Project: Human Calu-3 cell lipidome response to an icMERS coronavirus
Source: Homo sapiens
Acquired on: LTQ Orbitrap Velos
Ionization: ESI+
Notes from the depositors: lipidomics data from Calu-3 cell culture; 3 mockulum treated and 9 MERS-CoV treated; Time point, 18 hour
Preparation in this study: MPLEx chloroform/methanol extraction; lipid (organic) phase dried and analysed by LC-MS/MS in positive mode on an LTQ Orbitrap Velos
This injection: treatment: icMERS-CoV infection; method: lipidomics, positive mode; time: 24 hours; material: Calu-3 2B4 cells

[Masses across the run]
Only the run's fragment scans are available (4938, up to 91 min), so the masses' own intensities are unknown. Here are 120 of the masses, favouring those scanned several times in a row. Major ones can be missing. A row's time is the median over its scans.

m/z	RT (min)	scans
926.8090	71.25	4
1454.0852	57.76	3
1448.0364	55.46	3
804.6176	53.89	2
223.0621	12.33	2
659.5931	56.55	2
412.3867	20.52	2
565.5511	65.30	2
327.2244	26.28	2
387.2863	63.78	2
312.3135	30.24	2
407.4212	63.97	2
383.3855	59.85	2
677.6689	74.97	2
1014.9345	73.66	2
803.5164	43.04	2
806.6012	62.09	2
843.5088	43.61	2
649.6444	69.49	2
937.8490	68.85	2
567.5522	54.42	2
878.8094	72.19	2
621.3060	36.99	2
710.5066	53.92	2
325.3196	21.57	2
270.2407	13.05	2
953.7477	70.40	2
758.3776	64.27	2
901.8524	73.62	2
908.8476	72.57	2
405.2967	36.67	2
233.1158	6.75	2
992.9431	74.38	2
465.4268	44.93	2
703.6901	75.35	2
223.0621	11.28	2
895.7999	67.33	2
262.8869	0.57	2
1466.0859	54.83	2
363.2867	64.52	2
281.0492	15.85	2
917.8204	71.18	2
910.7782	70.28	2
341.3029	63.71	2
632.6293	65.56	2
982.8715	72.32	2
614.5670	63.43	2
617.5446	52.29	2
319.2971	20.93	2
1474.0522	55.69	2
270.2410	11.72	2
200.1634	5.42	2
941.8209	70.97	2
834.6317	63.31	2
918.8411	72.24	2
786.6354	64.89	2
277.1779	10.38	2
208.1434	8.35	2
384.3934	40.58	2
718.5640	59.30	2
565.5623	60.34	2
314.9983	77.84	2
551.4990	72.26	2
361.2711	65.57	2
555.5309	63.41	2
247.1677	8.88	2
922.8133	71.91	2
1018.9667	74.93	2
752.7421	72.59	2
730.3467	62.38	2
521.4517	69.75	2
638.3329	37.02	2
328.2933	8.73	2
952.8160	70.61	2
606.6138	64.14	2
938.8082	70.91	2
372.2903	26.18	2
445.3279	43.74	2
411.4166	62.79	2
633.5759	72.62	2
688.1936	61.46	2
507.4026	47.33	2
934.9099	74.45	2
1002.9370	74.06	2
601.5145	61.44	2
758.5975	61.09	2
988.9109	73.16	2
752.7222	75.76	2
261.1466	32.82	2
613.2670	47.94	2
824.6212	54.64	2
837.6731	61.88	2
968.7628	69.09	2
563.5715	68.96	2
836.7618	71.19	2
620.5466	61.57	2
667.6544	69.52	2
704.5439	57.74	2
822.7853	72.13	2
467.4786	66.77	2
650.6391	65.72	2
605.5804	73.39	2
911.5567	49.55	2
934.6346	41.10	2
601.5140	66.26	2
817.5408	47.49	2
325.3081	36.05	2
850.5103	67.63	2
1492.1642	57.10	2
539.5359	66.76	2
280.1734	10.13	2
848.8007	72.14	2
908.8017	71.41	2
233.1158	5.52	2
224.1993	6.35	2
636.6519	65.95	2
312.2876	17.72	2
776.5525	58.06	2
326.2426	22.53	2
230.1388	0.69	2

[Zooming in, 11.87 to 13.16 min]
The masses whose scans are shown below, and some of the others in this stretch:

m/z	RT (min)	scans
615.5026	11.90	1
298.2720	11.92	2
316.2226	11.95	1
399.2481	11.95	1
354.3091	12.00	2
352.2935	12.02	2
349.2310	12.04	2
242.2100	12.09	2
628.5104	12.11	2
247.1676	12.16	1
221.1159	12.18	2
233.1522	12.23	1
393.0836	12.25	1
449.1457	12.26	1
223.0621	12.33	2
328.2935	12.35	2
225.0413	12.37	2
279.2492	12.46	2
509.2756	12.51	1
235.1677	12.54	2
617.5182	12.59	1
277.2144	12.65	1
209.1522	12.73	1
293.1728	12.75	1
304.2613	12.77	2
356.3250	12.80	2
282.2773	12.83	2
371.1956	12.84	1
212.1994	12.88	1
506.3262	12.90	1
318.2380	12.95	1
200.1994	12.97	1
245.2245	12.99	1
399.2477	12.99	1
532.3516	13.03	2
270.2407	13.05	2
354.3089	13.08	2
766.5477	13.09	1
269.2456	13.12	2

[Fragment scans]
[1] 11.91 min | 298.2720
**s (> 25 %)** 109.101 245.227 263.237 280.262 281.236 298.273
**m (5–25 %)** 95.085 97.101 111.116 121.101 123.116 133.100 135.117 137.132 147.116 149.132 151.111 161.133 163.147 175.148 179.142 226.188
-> Ion formula C18H36NO2+; adduct and structure open. Estimated probability 0.97.
Annotated peaks:
298.273: precursor
280.262: C18H34NO+ (H2O lost)
263.237: C18H31O+ (H2O + NH3 lost)
163.147: C12H19+
161.133: C12H17+
151.111: C10H15O+
149.132: C11H17+
147.116: C11H15+
137.132: C10H17+ (C8H19NO2 lost)
135.117: C10H15+
133.100: C10H13+
123.116: C9H15+ (C9H21NO2 lost)
121.101: C9H13+
111.116: C8H15+ (C10H21NO2 lost)
109.101: C8H13+ (C10H23NO2 lost)
97.101: C7H13+
95.085: C7H11+

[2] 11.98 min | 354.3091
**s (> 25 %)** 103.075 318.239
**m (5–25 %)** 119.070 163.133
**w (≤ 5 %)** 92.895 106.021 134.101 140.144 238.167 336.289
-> Reads as siloxane background ion. This scan alone may not settle the call. Estimated probability 0.93.

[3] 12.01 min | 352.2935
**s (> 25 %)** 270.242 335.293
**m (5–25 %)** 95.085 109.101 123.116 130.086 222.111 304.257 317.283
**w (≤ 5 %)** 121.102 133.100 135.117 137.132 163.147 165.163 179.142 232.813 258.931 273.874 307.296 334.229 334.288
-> Tentative composition C20H38N3O2+. This scan alone may not settle the call. Estimated probability 0.69.
Annotated peaks:
335.293: C20H37N3O+•
317.283: C20H35N3+•
270.242: C16H32NO2+ (C4H6N2 lost)
137.132: C10H17+
130.086: C6H12NO2+
123.116: C9H15+
109.101: C8H13+
95.085: C7H11+

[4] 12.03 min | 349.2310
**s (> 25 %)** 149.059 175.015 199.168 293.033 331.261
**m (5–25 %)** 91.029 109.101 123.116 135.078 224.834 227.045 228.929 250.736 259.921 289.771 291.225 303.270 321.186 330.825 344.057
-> Fragments with one fitting formula: 123.116 C9H15+, 109.101 C8H13+, 91.029 C5H3N2+. Formula: undetermined. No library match.

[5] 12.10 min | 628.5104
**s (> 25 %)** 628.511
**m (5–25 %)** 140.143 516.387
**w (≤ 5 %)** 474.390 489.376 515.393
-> Tentative formulas, best first: C36H70NO7+ 0.85. Under C36H70NO7+: peaks explained: 516.387 C28H54NO7+, 515.393 C29H55O7+, 489.376 C27H53O7+, 140.143 C9H18N+. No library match.

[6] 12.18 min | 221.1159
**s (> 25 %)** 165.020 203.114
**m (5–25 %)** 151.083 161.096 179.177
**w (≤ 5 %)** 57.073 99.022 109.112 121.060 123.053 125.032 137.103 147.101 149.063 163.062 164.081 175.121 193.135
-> Ion formula C13H17O3+; adduct and structure open. This scan alone may not settle the call. Much of the strong signal is not assigned to this ion.

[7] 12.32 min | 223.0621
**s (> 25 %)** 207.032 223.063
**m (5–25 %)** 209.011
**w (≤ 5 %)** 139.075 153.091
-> Reads as siloxane background ion. This scan alone may not settle the call. Estimated probability 0.93.

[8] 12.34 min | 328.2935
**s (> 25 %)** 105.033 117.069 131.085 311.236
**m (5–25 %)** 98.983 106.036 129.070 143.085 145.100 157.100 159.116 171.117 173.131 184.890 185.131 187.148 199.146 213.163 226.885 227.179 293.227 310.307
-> Tentative composition C18H38N3O2+. This scan alone may not settle the call.

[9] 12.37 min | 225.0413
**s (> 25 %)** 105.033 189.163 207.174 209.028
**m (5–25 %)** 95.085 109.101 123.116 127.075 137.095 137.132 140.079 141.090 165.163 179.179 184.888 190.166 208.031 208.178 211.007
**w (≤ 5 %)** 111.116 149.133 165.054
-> Formula: undetermined. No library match.

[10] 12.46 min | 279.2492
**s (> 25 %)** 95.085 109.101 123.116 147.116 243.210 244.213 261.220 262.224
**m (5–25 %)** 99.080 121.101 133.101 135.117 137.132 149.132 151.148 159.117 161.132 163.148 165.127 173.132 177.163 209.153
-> Tentative composition C18H32NO+. The selected precursor is its M+1 isotope peak. Estimated probability 0.88.

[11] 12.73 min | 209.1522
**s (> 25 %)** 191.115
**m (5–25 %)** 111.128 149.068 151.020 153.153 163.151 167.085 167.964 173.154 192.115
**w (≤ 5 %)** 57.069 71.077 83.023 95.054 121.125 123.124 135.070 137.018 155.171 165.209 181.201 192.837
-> Ion formula C13H21O2+; adduct and structure open. This scan alone may not settle the call. Much of the strong signal is not assigned to this ion.

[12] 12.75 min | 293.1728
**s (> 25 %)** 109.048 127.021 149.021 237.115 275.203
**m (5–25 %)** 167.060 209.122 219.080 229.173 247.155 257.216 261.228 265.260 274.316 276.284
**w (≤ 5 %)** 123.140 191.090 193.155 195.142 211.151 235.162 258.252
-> Tentative composition C17H25O4+. This scan alone may not settle the call. Much of the strong signal is not assigned to this ion.

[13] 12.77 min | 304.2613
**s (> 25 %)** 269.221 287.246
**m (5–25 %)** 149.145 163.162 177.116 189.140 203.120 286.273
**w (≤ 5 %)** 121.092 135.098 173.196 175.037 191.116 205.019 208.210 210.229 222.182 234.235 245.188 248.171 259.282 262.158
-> Tentative composition C20H34NO+. Much of the strong signal is not assigned to this ion.

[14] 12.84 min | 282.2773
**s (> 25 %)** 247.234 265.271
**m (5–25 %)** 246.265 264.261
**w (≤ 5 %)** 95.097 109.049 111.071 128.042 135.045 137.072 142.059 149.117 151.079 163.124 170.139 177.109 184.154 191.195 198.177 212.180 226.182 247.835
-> Tentative composition C18H36NO+. Much of the strong signal is not assigned to this ion.

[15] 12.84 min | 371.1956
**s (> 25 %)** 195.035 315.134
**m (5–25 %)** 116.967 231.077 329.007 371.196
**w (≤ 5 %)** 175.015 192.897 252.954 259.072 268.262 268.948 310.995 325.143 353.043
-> Neutral losses: C4H8 to 315.134. Tentative formulas, best first: C19H32O5P+ 0.30. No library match.

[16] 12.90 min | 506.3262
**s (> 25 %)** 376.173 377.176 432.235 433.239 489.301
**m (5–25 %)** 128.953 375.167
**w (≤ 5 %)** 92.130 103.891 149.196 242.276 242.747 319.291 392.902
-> Neutral losses: NH3 to 489.301. Tentative formulas, best first: C29H48NO4S+ 0.55; C32H45ClN3+ 0.14; C23H49NNaO9+ 0.12. Under C29H48NO4S+: fragment formulas: 489.301 C29H45O4S+, 433.239 C25H37O4S+, 377.176 C21H29O4S+. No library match.

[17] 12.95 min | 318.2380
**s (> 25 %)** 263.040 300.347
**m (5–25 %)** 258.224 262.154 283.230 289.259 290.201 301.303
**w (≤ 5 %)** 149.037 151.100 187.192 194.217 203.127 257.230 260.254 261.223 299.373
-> Ion formula C18H33NNaO2+; adduct and structure open. This ion alone may not settle the call.

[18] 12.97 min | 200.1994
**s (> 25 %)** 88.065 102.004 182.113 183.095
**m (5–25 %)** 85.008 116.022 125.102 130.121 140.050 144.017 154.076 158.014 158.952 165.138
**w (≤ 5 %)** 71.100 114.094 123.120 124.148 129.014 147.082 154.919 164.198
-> Tentative composition C12H26NO+. Much of the strong signal is not assigned to this ion.

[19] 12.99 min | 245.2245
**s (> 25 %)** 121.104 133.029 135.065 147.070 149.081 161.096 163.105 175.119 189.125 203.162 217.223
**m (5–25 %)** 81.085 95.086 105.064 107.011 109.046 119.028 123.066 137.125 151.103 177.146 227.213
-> Ion formula C18H29+; adduct and structure open. This scan alone may not settle the call. Much of the strong signal is not assigned to this ion.

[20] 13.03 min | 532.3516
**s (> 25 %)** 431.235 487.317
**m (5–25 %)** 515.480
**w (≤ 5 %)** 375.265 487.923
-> Tentative formulas, best first: C31H51NO4P+ 0.59. The first would be C31H50NO4P as [M+H]+. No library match.

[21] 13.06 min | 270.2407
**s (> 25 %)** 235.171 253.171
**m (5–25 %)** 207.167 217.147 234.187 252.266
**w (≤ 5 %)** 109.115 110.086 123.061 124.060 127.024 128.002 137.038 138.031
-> Tentative composition C16H32NO2+. Much of the strong signal is not assigned to this ion.

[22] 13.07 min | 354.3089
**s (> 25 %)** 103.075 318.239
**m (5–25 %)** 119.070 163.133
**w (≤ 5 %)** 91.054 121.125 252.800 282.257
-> Fragments with one fitting formula: 119.070 C5H11O3+, 103.075 C5H11O2+. Formula: undetermined. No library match.

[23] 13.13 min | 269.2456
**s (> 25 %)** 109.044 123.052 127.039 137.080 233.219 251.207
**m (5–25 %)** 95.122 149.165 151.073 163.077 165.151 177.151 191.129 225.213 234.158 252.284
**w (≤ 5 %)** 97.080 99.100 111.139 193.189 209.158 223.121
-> Ion formula C17H33O2+; adduct and structure open. This scan alone may not settle the call. Much of the strong signal is not assigned to this ion.

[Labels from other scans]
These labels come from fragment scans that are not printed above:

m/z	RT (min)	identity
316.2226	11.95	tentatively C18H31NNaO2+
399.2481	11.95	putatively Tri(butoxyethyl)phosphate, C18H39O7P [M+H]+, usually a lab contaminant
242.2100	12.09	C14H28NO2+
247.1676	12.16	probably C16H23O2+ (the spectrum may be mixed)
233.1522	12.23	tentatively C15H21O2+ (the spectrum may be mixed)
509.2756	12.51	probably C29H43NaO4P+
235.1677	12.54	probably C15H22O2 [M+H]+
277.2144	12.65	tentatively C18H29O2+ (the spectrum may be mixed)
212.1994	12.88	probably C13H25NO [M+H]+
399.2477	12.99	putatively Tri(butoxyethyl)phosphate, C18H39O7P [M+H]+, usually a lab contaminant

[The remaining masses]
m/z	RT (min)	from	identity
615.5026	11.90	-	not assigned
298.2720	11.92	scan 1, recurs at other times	C18H36NO2+ (perhaps background, or a peak's tail)
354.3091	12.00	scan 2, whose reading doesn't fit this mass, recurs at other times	not assigned (perhaps background, or a peak's tail)
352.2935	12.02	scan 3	tentatively C20H38N3O2+
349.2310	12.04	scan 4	not assigned
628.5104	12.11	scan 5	not assigned
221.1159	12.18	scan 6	probably C13H17O3+ (the spectrum may be mixed)
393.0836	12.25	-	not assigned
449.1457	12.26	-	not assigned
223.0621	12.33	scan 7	probably a siloxane background ion
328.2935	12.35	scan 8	tentatively C18H38N3O2+
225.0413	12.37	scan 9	not assigned
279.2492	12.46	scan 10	perhaps an isotope peak of C18H32NO+
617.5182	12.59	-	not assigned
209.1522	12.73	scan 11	probably C13H21O2+ (the spectrum may be mixed)
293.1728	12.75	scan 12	tentatively C17H25O4+ (the spectrum may be mixed)
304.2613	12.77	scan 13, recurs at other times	tentatively C20H34NO+ (the spectrum may be mixed) (perhaps background, or a peak's tail)
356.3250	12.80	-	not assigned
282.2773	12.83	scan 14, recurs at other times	tentatively C18H36NO+ (the spectrum may be mixed) (perhaps background, or a peak's tail)
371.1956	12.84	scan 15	not assigned
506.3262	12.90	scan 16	not assigned
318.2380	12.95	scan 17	probably C18H33NNaO2+
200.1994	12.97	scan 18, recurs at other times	tentatively C12H26NO+ (the spectrum may be mixed) (perhaps background, or a peak's tail)
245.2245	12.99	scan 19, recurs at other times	probably C18H29+ (the spectrum may be mixed) (perhaps background, or a peak's tail)
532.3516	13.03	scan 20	not assigned
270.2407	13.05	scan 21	tentatively C16H32NO2+ (the spectrum may be mixed)
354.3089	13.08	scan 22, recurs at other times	not assigned (perhaps background, or a peak's tail)
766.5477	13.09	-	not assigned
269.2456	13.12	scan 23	probably C17H33O2+ (the spectrum may be mixed)